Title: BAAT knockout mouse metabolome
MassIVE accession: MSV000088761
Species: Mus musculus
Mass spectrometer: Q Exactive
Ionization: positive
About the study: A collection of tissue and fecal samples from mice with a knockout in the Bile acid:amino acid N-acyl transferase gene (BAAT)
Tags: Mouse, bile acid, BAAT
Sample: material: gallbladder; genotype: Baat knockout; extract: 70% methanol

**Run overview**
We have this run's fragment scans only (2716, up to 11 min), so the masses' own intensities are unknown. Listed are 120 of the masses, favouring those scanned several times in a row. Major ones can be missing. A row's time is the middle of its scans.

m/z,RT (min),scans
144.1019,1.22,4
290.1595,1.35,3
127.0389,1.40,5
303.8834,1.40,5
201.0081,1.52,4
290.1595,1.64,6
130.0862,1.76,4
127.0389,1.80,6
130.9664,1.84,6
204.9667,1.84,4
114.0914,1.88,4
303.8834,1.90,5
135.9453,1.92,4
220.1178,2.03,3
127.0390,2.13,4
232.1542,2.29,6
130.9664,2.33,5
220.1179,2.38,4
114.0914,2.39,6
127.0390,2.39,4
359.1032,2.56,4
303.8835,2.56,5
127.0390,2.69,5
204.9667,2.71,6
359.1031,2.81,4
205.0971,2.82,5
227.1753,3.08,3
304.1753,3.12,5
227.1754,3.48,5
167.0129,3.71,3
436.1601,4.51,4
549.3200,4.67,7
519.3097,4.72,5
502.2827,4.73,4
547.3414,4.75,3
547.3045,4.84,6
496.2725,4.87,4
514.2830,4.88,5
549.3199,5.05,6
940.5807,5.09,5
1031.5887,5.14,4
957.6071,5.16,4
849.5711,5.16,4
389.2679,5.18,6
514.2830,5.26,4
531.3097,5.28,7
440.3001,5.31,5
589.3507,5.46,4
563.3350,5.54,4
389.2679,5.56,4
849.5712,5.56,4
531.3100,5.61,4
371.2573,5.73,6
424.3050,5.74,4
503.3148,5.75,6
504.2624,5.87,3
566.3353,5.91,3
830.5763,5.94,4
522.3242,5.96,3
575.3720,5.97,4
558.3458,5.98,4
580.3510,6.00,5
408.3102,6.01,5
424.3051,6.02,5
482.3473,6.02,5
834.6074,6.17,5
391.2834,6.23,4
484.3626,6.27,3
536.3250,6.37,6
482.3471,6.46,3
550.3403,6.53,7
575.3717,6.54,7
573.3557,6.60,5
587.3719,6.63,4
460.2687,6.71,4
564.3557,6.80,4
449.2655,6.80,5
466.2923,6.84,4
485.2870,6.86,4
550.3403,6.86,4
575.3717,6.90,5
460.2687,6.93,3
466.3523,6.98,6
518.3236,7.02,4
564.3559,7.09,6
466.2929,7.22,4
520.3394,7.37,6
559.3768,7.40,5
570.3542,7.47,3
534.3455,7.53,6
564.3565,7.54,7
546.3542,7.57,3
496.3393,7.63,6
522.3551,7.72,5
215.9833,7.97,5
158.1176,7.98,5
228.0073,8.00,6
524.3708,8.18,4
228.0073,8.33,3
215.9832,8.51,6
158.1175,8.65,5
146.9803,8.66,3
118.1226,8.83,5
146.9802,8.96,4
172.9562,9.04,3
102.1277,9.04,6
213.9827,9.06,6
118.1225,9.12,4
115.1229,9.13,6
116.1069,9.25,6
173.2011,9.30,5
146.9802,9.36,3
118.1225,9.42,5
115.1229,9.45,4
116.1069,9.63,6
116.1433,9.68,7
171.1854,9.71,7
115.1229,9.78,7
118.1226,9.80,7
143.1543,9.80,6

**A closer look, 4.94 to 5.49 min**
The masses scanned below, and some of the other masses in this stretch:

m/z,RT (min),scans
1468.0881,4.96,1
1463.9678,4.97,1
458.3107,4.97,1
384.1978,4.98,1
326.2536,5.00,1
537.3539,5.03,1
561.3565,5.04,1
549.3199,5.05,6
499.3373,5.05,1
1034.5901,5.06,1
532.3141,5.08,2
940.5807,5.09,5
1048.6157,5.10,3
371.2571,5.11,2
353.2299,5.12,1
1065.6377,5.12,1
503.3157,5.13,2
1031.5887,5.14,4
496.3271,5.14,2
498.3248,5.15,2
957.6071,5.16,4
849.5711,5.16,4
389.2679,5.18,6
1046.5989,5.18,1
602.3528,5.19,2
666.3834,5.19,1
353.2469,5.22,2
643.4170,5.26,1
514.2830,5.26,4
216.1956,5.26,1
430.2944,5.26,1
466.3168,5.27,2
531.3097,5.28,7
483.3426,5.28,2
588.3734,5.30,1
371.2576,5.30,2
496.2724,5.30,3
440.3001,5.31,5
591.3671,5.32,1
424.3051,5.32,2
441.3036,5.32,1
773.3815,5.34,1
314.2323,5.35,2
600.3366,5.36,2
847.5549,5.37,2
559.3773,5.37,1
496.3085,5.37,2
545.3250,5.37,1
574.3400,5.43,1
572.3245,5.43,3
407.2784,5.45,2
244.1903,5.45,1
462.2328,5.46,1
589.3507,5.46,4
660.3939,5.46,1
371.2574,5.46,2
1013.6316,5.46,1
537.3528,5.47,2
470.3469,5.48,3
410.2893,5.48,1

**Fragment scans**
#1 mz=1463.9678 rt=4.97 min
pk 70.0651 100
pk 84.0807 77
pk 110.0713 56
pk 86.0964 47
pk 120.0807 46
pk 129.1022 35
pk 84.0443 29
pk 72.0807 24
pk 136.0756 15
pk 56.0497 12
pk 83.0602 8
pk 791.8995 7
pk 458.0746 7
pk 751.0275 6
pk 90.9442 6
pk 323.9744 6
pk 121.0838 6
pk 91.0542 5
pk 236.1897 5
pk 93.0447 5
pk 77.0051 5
By mass alone: 136.0756 C8H10NO+, 129.1022 C6H13N2O+, 120.0807 C8H10N+, 110.0713 C5H8N3+, 93.0447 C5H5N2+, 91.0542 C7H7+, 86.0964 C5H12N+, 84.0807 C5H10N+, 84.0443 C4H6NO+, 83.0602 C4H7N2+, 72.0807 C4H10N+, 70.0651 C4H8N+, 56.0497 C3H6N+.

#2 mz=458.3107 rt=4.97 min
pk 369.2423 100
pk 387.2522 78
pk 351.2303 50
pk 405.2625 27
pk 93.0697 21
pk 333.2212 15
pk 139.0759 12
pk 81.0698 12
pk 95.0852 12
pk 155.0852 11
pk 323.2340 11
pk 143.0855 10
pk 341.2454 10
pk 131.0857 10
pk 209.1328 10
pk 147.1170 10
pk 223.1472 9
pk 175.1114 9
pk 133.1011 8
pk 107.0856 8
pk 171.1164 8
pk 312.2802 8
Ion formula probably C24H44NO7+. Class: Steroids and steroid derivatives.
Fragment ions:
m/z 405.2625 C24H37O5+ (2 H2O + NH3 lost)
m/z 387.2522 C24H35O4+
m/z 369.2423 C24H33O3+
m/z 223.1472 C17H19+
m/z 209.1328 C16H17+
m/z 175.1114 C12H15O+
m/z 171.1164 C13H15+
m/z 155.0852 C12H11+
m/z 147.1170 C11H15+
m/z 143.0855 C11H11+
m/z 139.0759 C8H11O2+
m/z 133.1011 C10H13+
m/z 131.0857 C10H11+
m/z 107.0856 C8H11+
m/z 95.0852 C7H11+
m/z 93.0697 C7H9+
m/z 81.0698 C6H9+
Chance of each structure for C24H40O7 [M+NH4]+:
14% CC(CCC(=O)O)C1CCC2C3C(O)CC4CC(O)CC(O)(O)C4(C)C3CC(O)C12C
5% CC(CCC(=O)O)C1CCC2C3C(O)C(O)C4CC(O)(O)CCC4(C)C3CC(O)C12C
5% CC(CCC(=O)O)C1CCC2C3C(O)C(O)C4CC(O)C(O)CC4(C)C3CC(O)C12C (in silico)
76% other

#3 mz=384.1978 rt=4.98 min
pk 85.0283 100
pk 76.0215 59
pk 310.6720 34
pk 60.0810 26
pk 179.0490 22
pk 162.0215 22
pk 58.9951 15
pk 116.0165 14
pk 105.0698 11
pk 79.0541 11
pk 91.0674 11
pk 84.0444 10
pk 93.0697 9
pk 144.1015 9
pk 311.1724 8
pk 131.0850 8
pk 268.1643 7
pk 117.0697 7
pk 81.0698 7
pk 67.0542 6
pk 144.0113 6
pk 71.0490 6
Ion formula probably C17H31NNaO7+. This ion alone may not settle the call.
Fragment ions:
m/z 179.0490 C13H7O+
m/z 144.1015 C7H14NO2+
m/z 131.0850 C10H11+
m/z 117.0697 C9H9+
m/z 105.0698 C8H9+
m/z 93.0697 C7H9+
m/z 85.0283 C4H5O2+
m/z 84.0444 C4H6NO+
m/z 81.0698 C6H9+
m/z 79.0541 C6H7+
m/z 71.0490 C4H7O+
m/z 67.0542 C5H7+
m/z 60.0810 C3H10N+

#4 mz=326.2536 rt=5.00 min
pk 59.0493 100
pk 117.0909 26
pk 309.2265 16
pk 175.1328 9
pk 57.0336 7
Likely PPG (5), CC(O)COC(C)COC(C)COC(C)COC(C)CO (C15H32O6, [M+NH4]+). Class: Organooxygen compounds.
Fragment ions:
m/z 309.2265 C15H33O6+ (NH3 lost)
m/z 175.1328 C9H19O3+
m/z 117.0909 C6H13O2+
m/z 59.0493 C3H7O+
m/z 57.0336 C3H5O+
Chance of each structure for C15H32O6 [M+NH4]+:
71% PPG (5), CC(O)COC(C)COC(C)COC(C)COC(C)CO
9% OCCCOCCCOCCCOCCCOCCCO
3% CC(O)COCC(C)OC(C)COCC(C)OC(C)CO
17% other

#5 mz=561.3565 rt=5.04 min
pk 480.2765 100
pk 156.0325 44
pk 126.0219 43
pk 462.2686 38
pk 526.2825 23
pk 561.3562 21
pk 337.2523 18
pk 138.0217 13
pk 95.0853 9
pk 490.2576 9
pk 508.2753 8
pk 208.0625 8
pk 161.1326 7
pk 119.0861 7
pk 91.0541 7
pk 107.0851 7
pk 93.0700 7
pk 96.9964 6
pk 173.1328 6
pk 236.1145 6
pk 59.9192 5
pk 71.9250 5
By mass alone: 173.1328 C13H17+, 161.1326 C12H17+, 119.0861 C9H11+, 107.0851 C8H11+, 95.0853 C7H11+, 93.0700 C7H9+, 91.0541 C7H7+.

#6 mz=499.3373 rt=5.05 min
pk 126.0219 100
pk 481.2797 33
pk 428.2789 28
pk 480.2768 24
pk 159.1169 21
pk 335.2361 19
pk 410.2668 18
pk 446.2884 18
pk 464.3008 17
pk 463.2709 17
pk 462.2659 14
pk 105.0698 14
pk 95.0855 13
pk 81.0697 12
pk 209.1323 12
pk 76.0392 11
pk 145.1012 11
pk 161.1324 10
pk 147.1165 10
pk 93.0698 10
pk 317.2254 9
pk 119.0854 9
C26H47N2O7+; most likely C26H43NO7 as [M+NH4]+. No structure assigned. Class: Steroids and steroid derivatives. A better scan would help confirm this.
Fragment ions:
m/z 464.3008 C26H42NO6+ (H2O + NH3 lost)
m/z 446.2884 C26H40NO5+ (2 H2O + NH3 lost)
m/z 428.2789 C26H38NO4+
m/z 410.2668 C26H36NO3+
m/z 335.2361 C24H31O+
m/z 209.1323 C16H17+
m/z 161.1324 C12H17+
m/z 159.1169 C12H15+
m/z 147.1165 C11H15+
m/z 145.1012 C11H13+
m/z 119.0854 C9H11+
m/z 105.0698 C8H9+
m/z 95.0855 C7H11+
m/z 93.0698 C7H9+
m/z 81.0697 C6H9+
m/z 76.0392 C2H6NO2+

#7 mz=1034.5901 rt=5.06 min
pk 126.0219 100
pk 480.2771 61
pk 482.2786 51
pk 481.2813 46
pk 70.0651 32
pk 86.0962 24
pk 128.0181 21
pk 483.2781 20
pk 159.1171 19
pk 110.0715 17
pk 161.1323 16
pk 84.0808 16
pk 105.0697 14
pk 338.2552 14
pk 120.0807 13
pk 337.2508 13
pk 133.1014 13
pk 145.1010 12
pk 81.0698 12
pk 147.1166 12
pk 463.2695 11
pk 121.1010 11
By mass alone: 161.1323 C12H17+, 159.1171 C12H15+, 147.1166 C11H15+, 145.1010 C11H13+, 133.1014 C10H13+, 121.1010 C9H13+, 120.0807 C8H10N+, 105.0697 C8H9+, 86.0962 C5H12N+, 84.0808 C5H10N+, 81.0698 C6H9+, 70.0651 C4H8N+.

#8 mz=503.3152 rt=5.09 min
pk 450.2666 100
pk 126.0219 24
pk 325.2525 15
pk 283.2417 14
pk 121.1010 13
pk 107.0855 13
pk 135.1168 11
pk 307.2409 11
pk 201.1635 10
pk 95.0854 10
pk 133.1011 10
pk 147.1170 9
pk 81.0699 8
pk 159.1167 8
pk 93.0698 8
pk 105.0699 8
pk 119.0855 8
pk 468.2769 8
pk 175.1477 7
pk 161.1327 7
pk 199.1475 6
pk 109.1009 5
[M+NH4]+ of C25H43NO6S; best candidate, uncertain: CC(CC(=O)NCCS(=O)(=O)O)C1CCC2C3C(O)CC4CC(O)CCC4(C)C3CCC12C. Class: Steroids and steroid derivatives.
Fragment ions:
m/z 468.2769 C25H42NO5S+ (H2O + NH3 lost)
m/z 450.2666 C25H40NO4S+ (2 H2O + NH3 lost)
m/z 325.2525 C23H33O+
m/z 201.1635 C15H21+
m/z 199.1475 C15H19+
m/z 175.1477 C13H19+
m/z 161.1327 C12H17+
m/z 159.1167 C12H15+
m/z 147.1170 C11H15+
m/z 135.1168 C10H15+
m/z 133.1011 C10H13+
m/z 126.0219 C2H8NO3S+
m/z 121.1010 C9H13+
m/z 119.0855 C9H11+
m/z 109.1009 C8H13+
m/z 107.0855 C8H11+
m/z 105.0699 C8H9+
m/z 95.0854 C7H11+
m/z 93.0698 C7H9+
m/z 81.0699 C6H9+
Chance of each structure for C25H43NO6S [M+NH4]+:
61% CC(CC(=O)NCCS(=O)(=O)O)C1CCC2C3C(O)CC4CC(O)CCC4(C)C3CCC12C
8% CC(CC(=O)NCCS(=O)(=O)O)C1CCC2C1C(C)CC1C2C(O)CC2CC(O)CCC21C
31% other

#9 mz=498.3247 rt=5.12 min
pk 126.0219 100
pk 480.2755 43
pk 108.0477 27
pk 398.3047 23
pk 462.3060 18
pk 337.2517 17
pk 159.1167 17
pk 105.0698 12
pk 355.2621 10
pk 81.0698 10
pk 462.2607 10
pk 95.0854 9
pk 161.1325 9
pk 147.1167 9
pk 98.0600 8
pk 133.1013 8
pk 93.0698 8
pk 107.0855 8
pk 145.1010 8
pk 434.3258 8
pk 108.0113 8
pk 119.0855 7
C27H48NO5S+; most likely C27H47NO5S as [M+H]+. No structure assigned. Class: Steroids and steroid derivatives.
Fragment ions:
m/z 434.3258 C26H44NO4+ (CH4OS lost)
m/z 398.3047 C26H40NO2+
m/z 355.2621 C24H35O2+
m/z 337.2517 C24H33O+
m/z 161.1325 C12H17+
m/z 159.1167 C12H15+
m/z 147.1167 C11H15+
m/z 145.1010 C11H13+
m/z 133.1013 C10H13+
m/z 126.0219 C2H8NO3S+
m/z 119.0855 C9H11+
m/z 108.0477 C3H10NOS+
m/z 108.0113 C2H6NO2S+
m/z 107.0855 C8H11+
m/z 105.0698 C8H9+
m/z 98.0600 C5H8NO+
m/z 95.0854 C7H11+
m/z 93.0698 C7H9+
m/z 81.0698 C6H9+
Chance of each structure for C27H47NO5S [M+H]+:
17% CC(CCC(=O)NCCS(C)=O)C1CCC2C3C(O)C(O)C4CC(O)CCC4(C)C3CCC12C (in silico)
5% CC(CCC(=O)NCCS(C)=O)C1CCC2C3C(O)CC4CC(O)CCC4(C)C3CC(O)C12C
78% other

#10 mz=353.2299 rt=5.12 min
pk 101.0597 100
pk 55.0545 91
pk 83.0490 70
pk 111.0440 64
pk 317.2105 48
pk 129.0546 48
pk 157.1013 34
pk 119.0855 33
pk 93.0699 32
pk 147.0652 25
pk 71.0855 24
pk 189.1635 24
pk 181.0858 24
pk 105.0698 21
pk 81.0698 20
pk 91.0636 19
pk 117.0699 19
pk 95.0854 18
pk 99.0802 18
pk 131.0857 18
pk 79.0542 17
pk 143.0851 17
Tentatively PGI2, CCCCCC(O)C=CC1C(O)CC2OC(=CCCCC(=O)O)CC21 or a related isomer (C20H32O5, [M+H]+).
Fragment ions:
m/z 317.2105 C20H29O3+ (2 H2O lost)
m/z 189.1635 C14H21+
m/z 181.0858 C10H13O3+
m/z 157.1013 C12H13+
m/z 147.0652 C6H11O4+
m/z 143.0851 C11H11+
m/z 131.0857 C10H11+
m/z 129.0546 C6H9O3+
m/z 119.0855 C9H11+
m/z 117.0699 C9H9+
m/z 111.0440 C6H7O2+
m/z 105.0698 C8H9+
m/z 101.0597 C5H9O2+
m/z 99.0802 C6H11O+
m/z 95.0854 C7H11+
m/z 93.0699 C7H9+
m/z 83.0490 C5H7O+
m/z 81.0698 C6H9+
m/z 79.0542 C6H7+
m/z 71.0855 C5H11+
m/z 55.0545 C4H7+

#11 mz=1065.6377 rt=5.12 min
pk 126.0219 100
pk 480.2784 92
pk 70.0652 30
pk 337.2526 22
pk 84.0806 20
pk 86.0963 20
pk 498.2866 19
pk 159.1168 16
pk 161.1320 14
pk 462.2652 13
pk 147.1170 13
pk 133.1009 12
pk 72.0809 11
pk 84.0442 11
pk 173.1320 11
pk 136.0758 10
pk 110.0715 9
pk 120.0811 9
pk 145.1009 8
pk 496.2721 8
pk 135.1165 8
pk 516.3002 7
By mass alone: 173.1320 C13H17+, 161.1320 C12H17+, 159.1168 C12H15+, 147.1170 C11H15+, 145.1009 C11H13+, 136.0758 C8H10NO+, 135.1165 C10H15+, 133.1009 C10H13+, 120.0811 C8H10N+, 86.0963 C5H12N+, 84.0806 C5H10N+, 84.0442 C4H6NO+, 72.0809 C4H10N+, 70.0652 C4H8N+.

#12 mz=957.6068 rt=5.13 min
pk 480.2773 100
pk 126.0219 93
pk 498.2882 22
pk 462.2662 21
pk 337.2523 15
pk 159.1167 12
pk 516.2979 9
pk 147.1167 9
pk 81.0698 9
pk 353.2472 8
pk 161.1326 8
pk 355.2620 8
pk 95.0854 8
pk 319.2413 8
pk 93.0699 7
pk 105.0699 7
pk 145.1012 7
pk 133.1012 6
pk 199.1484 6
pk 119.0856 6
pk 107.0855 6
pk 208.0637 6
By mass alone: 161.1326 C12H17+, 159.1167 C12H15+, 147.1167 C11H15+, 145.1012 C11H13+, 133.1012 C10H13+, 119.0856 C9H11+, 107.0855 C8H11+, 105.0699 C8H9+, 95.0854 C7H11+, 93.0699 C7H9+, 81.0698 C6H9+.

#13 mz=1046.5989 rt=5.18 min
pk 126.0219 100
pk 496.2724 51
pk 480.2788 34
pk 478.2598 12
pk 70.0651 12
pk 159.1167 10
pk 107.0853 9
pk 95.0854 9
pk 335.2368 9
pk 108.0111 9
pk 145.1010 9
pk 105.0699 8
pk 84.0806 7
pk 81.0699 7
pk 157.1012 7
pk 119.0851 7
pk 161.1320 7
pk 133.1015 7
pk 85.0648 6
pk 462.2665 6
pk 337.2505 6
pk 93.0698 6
By mass alone: 161.1320 C12H17+, 159.1167 C12H15+, 157.1012 C12H13+, 145.1010 C11H13+, 133.1015 C10H13+, 119.0851 C9H11+, 107.0853 C8H11+, 105.0699 C8H9+, 95.0854 C7H11+, 93.0698 C7H9+, 85.0648 C5H9O+, 84.0806 C5H10N+, 81.0699 C6H9+, 70.0651 C4H8N+.

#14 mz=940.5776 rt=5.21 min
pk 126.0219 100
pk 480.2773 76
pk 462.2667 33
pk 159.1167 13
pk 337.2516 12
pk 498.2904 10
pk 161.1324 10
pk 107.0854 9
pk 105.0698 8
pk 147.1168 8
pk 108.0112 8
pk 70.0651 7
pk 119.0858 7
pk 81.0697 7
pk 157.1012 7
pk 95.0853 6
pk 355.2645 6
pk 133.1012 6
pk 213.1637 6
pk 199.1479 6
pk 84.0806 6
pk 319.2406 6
By mass alone: 161.1324 C12H17+, 159.1167 C12H15+, 157.1012 C12H13+, 147.1168 C11H15+, 133.1012 C10H13+, 119.0858 C9H11+, 107.0854 C8H11+, 105.0698 C8H9+, 95.0853 C7H11+, 84.0806 C5H10N+, 81.0697 C6H9+, 70.0651 C4H8N+.

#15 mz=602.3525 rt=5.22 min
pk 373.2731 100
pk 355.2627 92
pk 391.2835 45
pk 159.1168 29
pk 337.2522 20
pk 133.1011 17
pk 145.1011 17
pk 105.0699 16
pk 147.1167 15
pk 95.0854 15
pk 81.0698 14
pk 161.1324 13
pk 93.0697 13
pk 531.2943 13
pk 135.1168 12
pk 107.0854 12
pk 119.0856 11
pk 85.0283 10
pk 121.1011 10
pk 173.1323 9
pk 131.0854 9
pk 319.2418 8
Tentatively hyocholoyl-24-O-(beta-glucuronate), CC(CCC(=O)OC1OC(C(=O)O)C(O)C(O)C1O)C1CCC2C3C(O)C(O)C4CC(O)CCC4(C)C3CCC12C or a related isomer (C30H48O11, [M+NH4]+). Class: Steroids and steroid derivatives.
Fragment ions:
m/z 531.2943 C30H43O8+
m/z 391.2835 C24H39O4+
m/z 373.2731 C24H37O3+
m/z 319.2418 C24H31+
m/z 173.1323 C13H17+
m/z 161.1324 C12H17+
m/z 159.1168 C12H15+
m/z 147.1167 C11H15+
m/z 145.1011 C11H13+
m/z 135.1168 C10H15+
m/z 133.1011 C10H13+
m/z 131.0854 C10H11+
m/z 121.1011 C9H13+
m/z 119.0856 C9H11+
m/z 107.0854 C8H11+
m/z 105.0699 C8H9+
m/z 95.0854 C7H11+
m/z 93.0697 C7H9+
m/z 85.0283 C4H5O2+
m/z 81.0698 C6H9+
Chance of each structure for C30H48O11 [M+NH4]+:
9% hyocholoyl-24-O-(beta-glucuronate), CC(CCC(=O)OC1OC(C(=O)O)C(O)C(O)C1O)C1CCC2C3C(O)C(O)C4CC(O)CCC4(C)C3CCC12C
4% CC(CCC(=O)O)C1CCC2C3C(OC4OC(C(=O)O)C(O)C(O)C4O)C(O)C4CC(O)CCC4(C)C3CCC12C
87% other

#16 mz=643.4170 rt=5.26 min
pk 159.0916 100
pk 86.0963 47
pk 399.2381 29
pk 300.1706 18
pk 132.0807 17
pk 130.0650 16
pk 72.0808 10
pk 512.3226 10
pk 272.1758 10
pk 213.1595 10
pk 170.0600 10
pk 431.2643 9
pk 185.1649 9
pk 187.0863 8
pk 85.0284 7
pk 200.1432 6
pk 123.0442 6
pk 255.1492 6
C34H55N6O6+; most likely C34H54N6O6 as [M+H]+. No structure assigned.
Fragment ions:
m/z 512.3226 C28H42N5O4+
m/z 431.2643 C23H35N4O4+
m/z 399.2381 C22H31N4O3+
m/z 300.1706 C17H22N3O2+
m/z 272.1758 C16H22N3O+
m/z 255.1492 C16H19N2O+
m/z 213.1595 C11H21N2O2+
m/z 200.1432 C14H18N+
m/z 187.0863 C11H11N2O+
m/z 185.1649 C10H21N2O+
m/z 170.0600 C11H8NO+
m/z 159.0916 C10H11N2+
m/z 132.0807 C9H10N+
m/z 130.0650 C9H8N+
m/z 123.0442 C7H7O2+
m/z 86.0963 C5H12N+
m/z 85.0284 C4H5O2+
m/z 72.0808 C4H10N+
Chance of each structure for C34H54N6O6 [M+H]+:
6% CCC(C)C(N)C(=O)NC(C(=O)NC(Cc1c[nH]c2ccccc12)C(=O)NC(CC(C)C)C(=O)NC(C(=O)O)C(C)CC)C(C)C (in silico)
5% CCC(C)C(NC(=O)C(Cc1c[nH]c2ccccc12)NC(=O)C(NC(=O)C(NC(=O)C(N)CC(C)C)C(C)C)C(C)CC)C(=O)O (in silico)
89% other

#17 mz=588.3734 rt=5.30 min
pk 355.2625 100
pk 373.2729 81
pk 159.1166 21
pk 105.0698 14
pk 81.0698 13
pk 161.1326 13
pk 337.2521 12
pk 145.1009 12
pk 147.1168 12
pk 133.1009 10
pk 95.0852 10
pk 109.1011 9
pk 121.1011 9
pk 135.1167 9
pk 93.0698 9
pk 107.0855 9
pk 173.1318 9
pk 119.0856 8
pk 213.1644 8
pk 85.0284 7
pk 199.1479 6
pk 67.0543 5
Ion formula C30H54NO10+; adduct and structure open. Some main peaks are unassigned, so the spectrum may be mixed.

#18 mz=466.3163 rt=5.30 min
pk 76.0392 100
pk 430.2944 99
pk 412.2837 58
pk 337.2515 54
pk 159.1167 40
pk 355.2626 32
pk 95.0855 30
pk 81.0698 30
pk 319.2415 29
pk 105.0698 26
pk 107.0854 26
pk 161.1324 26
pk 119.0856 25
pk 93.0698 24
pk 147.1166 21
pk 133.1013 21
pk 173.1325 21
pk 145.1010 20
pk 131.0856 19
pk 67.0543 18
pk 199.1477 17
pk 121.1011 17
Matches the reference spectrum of glycocholic acid. Formula C26H43NO6, ion [M+H]+, structure CC(CCC(O)=NCC(=O)O)C1CCC2C3C(O)CC4CC(O)CCC4(C)C3CC(O)C12C. The spectrum does not separate it from glycohyocholic acid (CC(CCC(=O)NCC(=O)O)C1CCC2C3C(O)C(O)C4CC(O)CCC4(C)C3CCC12C). Class: Lipids and lipid-like molecules / Steroids and steroid derivatives.
Fragment ions:
m/z 430.2944 C26H40NO4+ (2 H2O lost)
m/z 412.2837 C26H38NO3+ (3 H2O lost)
m/z 337.2515 C24H33O+
m/z 319.2415 C24H31+
m/z 199.1477 C15H19+
m/z 173.1325 C13H17+
m/z 161.1324 C12H17+
m/z 159.1167 C12H15+
m/z 147.1166 C11H15+
m/z 145.1010 C11H13+
m/z 133.1013 C10H13+
m/z 131.0856 C10H11+
m/z 121.1011 C9H13+
m/z 119.0856 C9H11+
m/z 107.0854 C8H11+
m/z 105.0698 C8H9+
m/z 95.0855 C7H11+
m/z 93.0698 C7H9+
m/z 81.0698 C6H9+
m/z 76.0392 C2H6NO2+
m/z 67.0543 C5H7+

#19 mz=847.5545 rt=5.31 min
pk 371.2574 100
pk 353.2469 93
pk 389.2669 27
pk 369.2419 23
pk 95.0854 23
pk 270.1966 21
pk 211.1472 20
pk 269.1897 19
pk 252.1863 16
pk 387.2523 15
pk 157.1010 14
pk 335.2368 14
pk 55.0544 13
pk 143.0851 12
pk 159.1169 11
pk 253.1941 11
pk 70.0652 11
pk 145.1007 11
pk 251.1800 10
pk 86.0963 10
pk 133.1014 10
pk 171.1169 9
By mass alone: 171.1169 C13H15+, 159.1169 C12H15+, 157.1010 C12H13+, 145.1007 C11H13+, 143.0851 C11H11+, 133.1014 C10H13+, 95.0854 C7H11+, 86.0963 C5H12N+, 70.0652 C4H8N+, 55.0544 C4H7+.

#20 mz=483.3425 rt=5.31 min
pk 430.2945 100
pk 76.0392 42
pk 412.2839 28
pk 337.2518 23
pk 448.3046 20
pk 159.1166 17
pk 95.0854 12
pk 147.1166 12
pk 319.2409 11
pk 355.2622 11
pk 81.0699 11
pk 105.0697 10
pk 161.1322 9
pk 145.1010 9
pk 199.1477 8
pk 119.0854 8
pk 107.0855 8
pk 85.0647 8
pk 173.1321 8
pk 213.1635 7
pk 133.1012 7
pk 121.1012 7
Appears at about the same time as scan 18, and the two masses fit one molecule, C26H43NO6, as [M+H]+ there and [M+NH4]+ here. Going by this scan only: [M+NH4]+ of C26H43NO6; probably glycohyocholic acid, CC(CCC(=O)NCC(=O)O)C1CCC2C3C(O)C(O)C4CC(O)CCC4(C)C3CCC12C or a near isomer. Class: Steroids and steroid derivatives.
Fragment ions:
m/z 448.3046 C26H42NO5+ (H2O + NH3 lost)
m/z 430.2945 C26H40NO4+ (2 H2O + NH3 lost)
m/z 412.2839 C26H38NO3+
m/z 355.2622 C24H35O2+
m/z 337.2518 C24H33O+
m/z 319.2409 C24H31+
m/z 213.1635 C16H21+
m/z 199.1477 C15H19+
m/z 173.1321 C13H17+
m/z 161.1322 C12H17+
m/z 159.1166 C12H15+
m/z 147.1166 C11H15+
m/z 145.1010 C11H13+
m/z 133.1012 C10H13+
m/z 121.1012 C9H13+
m/z 119.0854 C9H11+
m/z 107.0855 C8H11+
m/z 105.0697 C8H9+
m/z 95.0854 C7H11+
m/z 85.0647 C5H9O+
m/z 81.0699 C6H9+
m/z 76.0392 C2H6NO2+
Chance of each structure for C26H43NO6 [M+NH4]+:
43% glycohyocholic acid, CC(CCC(=O)NCC(=O)O)C1CCC2C3C(O)C(O)C4CC(O)CCC4(C)C3CCC12C
6% CC(CCC(=O)NCC(=O)O)C1CCC2C3(O)CCC4CC(O)CCC4(C)C3CC(O)C12C
5% CC(CCC(=O)NCC(=O)O)C1CCC2C3CC(O)C4(O)CC(O)CCC4(C)C3CCC12C
46% other

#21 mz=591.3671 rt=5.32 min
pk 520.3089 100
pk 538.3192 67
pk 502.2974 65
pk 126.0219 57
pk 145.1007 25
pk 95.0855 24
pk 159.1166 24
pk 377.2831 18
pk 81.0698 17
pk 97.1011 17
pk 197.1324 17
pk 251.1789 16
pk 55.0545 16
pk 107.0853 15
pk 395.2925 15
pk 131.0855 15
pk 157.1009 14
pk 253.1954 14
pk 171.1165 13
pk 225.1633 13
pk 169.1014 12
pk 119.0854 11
Tentatively CC(CCC(O)C(C)C(=O)NCCS(=O)(=O)O)C1CCC2C3C(O)CC4CC(O)CCC4(C)C3CC(O)C12C or a related isomer (C29H51NO8S, [M+NH4]+). Class: Steroids and steroid derivatives.
Fragment ions:
m/z 538.3192 C29H48NO6S+ (2 H2O + NH3 lost)
m/z 520.3089 C29H46NO5S+
m/z 502.2974 C29H44NO4S+
m/z 253.1954 C19H25+
m/z 225.1633 C17H21+
m/z 197.1324 C15H17+
m/z 171.1165 C13H15+
m/z 169.1014 C13H13+
m/z 159.1166 C12H15+
m/z 157.1009 C12H13+
m/z 145.1007 C11H13+
m/z 131.0855 C10H11+
m/z 126.0219 C2H8NO3S+
m/z 119.0854 C9H11+
m/z 107.0853 C8H11+
m/z 97.1011 C7H13+
m/z 95.0855 C7H11+
m/z 81.0698 C6H9+
m/z 55.0545 C4H7+

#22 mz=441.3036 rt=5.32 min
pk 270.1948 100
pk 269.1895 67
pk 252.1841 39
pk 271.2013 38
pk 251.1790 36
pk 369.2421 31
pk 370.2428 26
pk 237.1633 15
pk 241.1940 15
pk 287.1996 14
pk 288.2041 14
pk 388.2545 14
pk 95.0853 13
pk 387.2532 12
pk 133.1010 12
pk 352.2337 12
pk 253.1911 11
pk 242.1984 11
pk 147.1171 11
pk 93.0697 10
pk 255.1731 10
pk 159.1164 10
Ion formula probably C24H42NO6+. The selected precursor is its M+1 isotope peak.

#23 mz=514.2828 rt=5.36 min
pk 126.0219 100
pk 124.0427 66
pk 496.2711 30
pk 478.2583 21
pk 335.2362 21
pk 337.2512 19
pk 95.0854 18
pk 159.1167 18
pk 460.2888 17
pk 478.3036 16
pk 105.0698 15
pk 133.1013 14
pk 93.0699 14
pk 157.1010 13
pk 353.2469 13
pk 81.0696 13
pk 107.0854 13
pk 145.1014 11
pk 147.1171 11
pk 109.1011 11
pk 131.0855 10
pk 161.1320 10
Ion formula C26H44NO7S+; adduct and structure open. Class: Steroids and steroid derivatives.
Fragment ions:
m/z 496.2711 C26H42NO6S+ (H2O lost)
m/z 353.2469 C24H33O2+
m/z 337.2512 C24H33O+
m/z 335.2362 C24H31O+
m/z 161.1320 C12H17+
m/z 159.1167 C12H15+
m/z 157.1010 C12H13+
m/z 147.1171 C11H15+
m/z 145.1014 C11H13+
m/z 133.1013 C10H13+
m/z 131.0855 C10H11+
m/z 126.0219 C2H8NO3S+
m/z 124.0427 C3H10NO2S+
m/z 109.1011 C8H13+
m/z 107.0854 C8H11+
m/z 105.0698 C8H9+
m/z 95.0854 C7H11+
m/z 93.0699 C7H9+
m/z 81.0696 C6H9+
Chance of each structure for C26H43NO7S [M+H]+:
5% CC(CCC(=O)NCCS(=O)(=O)O)C1CCC2C3C(O)C(=O)C4CC(O)CCC4(C)C3CCC12C (in silico)
5% CC(CCC(=O)NCCS(=O)(=O)O)C1CCC2C3C(O)CC4CC(=O)CCC4(C)C3CC(O)C12C
90% other

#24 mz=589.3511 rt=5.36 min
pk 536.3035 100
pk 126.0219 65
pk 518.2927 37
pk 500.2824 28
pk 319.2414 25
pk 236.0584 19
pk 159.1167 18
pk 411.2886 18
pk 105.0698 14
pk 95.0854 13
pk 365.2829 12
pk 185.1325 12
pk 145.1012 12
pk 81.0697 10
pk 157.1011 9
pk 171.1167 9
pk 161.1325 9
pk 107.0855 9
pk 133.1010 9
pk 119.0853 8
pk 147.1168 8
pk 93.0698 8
C29H53N2O8S+; most likely C29H49NO8S as [M+NH4]+. No structure assigned. Class: Steroids and steroid derivatives.
Fragment ions:
m/z 536.3035 C29H46NO6S+ (2 H2O + NH3 lost)
m/z 518.2927 C29H44NO5S+
m/z 500.2824 C29H42NO4S+
m/z 236.0584 C8H14NO5S+
m/z 185.1325 C14H17+
m/z 171.1167 C13H15+
m/z 161.1325 C12H17+
m/z 159.1167 C12H15+
m/z 157.1011 C12H13+
m/z 147.1168 C11H15+
m/z 145.1012 C11H13+
m/z 133.1010 C10H13+
m/z 126.0219 C2H8NO3S+
m/z 119.0853 C9H11+
m/z 107.0855 C8H11+
m/z 105.0698 C8H9+
m/z 95.0854 C7H11+
m/z 93.0698 C7H9+
m/z 81.0697 C6H9+

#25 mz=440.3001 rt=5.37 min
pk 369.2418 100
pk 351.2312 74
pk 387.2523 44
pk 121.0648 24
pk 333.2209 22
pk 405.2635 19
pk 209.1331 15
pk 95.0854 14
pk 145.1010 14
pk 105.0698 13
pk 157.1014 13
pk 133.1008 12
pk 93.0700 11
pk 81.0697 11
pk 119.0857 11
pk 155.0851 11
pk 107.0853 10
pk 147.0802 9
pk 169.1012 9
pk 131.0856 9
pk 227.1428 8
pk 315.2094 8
C24H42NO6+; most likely C24H38O6 as [M+NH4]+. No structure assigned. Class: Steroids and steroid derivatives.
Fragment ions:
m/z 405.2635 C24H37O5+ (H2O + NH3 lost)
m/z 387.2523 C24H35O4+ (2 H2O + NH3 lost)
m/z 369.2418 C24H33O3+
m/z 351.2312 C24H31O2+
m/z 227.1428 C16H19O+
m/z 209.1331 C16H17+
m/z 169.1012 C13H13+
m/z 157.1014 C12H13+
m/z 155.0851 C12H11+
m/z 147.0802 C10H11O+
m/z 145.1010 C11H13+
m/z 133.1008 C10H13+
m/z 131.0856 C10H11+
m/z 121.0648 C8H9O+
m/z 119.0857 C9H11+
m/z 107.0853 C8H11+
m/z 105.0698 C8H9+
m/z 95.0854 C7H11+
m/z 93.0700 C7H9+
m/z 81.0697 C6H9+

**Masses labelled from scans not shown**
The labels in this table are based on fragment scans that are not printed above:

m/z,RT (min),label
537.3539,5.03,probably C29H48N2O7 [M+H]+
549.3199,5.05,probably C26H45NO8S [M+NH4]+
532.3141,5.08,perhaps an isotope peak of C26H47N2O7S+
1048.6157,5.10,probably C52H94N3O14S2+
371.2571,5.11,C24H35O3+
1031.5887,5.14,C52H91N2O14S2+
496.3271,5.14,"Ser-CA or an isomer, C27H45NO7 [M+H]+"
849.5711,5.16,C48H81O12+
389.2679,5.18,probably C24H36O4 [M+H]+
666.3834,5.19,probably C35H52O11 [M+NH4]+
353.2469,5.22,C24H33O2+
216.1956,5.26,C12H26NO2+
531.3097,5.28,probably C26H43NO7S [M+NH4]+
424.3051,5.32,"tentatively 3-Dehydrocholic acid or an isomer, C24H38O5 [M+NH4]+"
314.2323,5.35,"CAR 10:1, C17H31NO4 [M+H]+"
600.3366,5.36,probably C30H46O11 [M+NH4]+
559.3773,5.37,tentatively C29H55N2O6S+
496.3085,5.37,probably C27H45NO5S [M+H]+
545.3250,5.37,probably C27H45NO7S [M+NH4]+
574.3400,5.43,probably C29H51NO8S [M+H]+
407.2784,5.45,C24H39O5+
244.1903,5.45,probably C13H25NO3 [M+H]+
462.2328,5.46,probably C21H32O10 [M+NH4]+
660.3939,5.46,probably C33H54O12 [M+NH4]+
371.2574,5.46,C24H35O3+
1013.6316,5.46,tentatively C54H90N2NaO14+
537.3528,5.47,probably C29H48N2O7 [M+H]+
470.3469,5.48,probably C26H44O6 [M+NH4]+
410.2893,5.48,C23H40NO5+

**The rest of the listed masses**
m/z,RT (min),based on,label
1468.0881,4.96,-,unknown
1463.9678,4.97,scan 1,unknown
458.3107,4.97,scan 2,tentatively C24H44NO7+
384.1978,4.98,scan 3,tentatively C17H31NNaO7+
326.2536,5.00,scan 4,"likely PPG (5), C15H32O6 [M+NH4]+, usually a lab contaminant"
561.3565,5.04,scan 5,unknown
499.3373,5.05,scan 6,probably C26H43NO7 [M+NH4]+
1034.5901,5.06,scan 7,unknown
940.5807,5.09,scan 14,unknown
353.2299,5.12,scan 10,"tentatively PGI2 or an isomer, C20H32O5 [M+H]+"
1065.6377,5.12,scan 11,unknown
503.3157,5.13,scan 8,"tentatively CC(CC(=O)NCCS(=O)(=O)O)C1CCC2C3C(O)CC4CC(O)CCC4(C)C3CCC12C, C25H43NO6S [M+NH4]+"
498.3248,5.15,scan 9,probably C27H47NO5S [M+H]+
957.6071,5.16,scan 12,unknown
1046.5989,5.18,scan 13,unknown
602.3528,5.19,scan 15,"tentatively hyocholoyl-24-O-(beta-glucuronate) or an isomer, C30H48O11 [M+NH4]+"
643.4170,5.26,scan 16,probably C34H54N6O6 [M+H]+
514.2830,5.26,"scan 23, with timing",probably [M+H]+ of the molecule that gives 531.3097 (C26H43NO7S)
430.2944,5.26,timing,probably [M+H-2H2O]+ of the molecule that gives 466.3168 (putatively glycocholic acid or an isomer)
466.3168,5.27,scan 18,"putatively glycocholic acid or an isomer, C26H43NO6 [M+H]+"
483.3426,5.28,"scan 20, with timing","likely glycohyocholic acid or an isomer, C26H43NO6 [M+NH4]+, though it may just be [M+NH4]+ of the molecule that gives 466.3168 (putatively glycocholic acid or an isomer)"
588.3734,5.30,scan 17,probably C30H54NO10+ (the spectrum may be mixed)
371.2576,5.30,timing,probably [M+H-2H2O]+ of the molecule that gives 424.3051 (tentatively 3-Dehydrocholic acid or an isomer)
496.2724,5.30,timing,probably [M+H-H2O]+ of the molecule that gives 531.3097 (C26H43NO7S)
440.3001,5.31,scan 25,probably C24H38O6 [M+NH4]+
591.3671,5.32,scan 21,"tentatively CC(CCC(O)C(C)C(=O)NCCS(=O)(=O)O)C1CCC2C3C(O)CC4CC(O)CCC4(C)C3CC(O)C12C or an isomer, C29H51NO8S [M+NH4]+"
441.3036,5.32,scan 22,perhaps an isotope peak of C24H42NO6+
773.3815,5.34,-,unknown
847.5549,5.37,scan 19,unknown
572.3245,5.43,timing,probably [M+H]+ of the molecule that gives 589.3507 (C29H49NO8S)
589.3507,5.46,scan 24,probably C29H49NO8S [M+NH4]+

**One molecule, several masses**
- At 5.27 min, 2 masses probably come from one molecule, putatively glycocholic acid or an isomer (C26H43NO6): 466.3168 [M+H]+ and 430.2944 [M+H-2H2O]+.
- At 5.28 min, 3 masses probably come from one molecule, C26H43NO7S: 531.3097 [M+NH4]+, 514.2830 [M+H]+ and 496.2724 [M+H-H2O]+.
- At 5.32 min, 2 masses probably come from one molecule, tentatively 3-Dehydrocholic acid or an isomer (C24H38O5): 424.3051 [M+NH4]+ and 371.2576 [M+H-2H2O]+.
- At 5.46 min, 2 masses probably come from one molecule, C29H49NO8S: 589.3507 [M+NH4]+ and 572.3245 [M+H]+.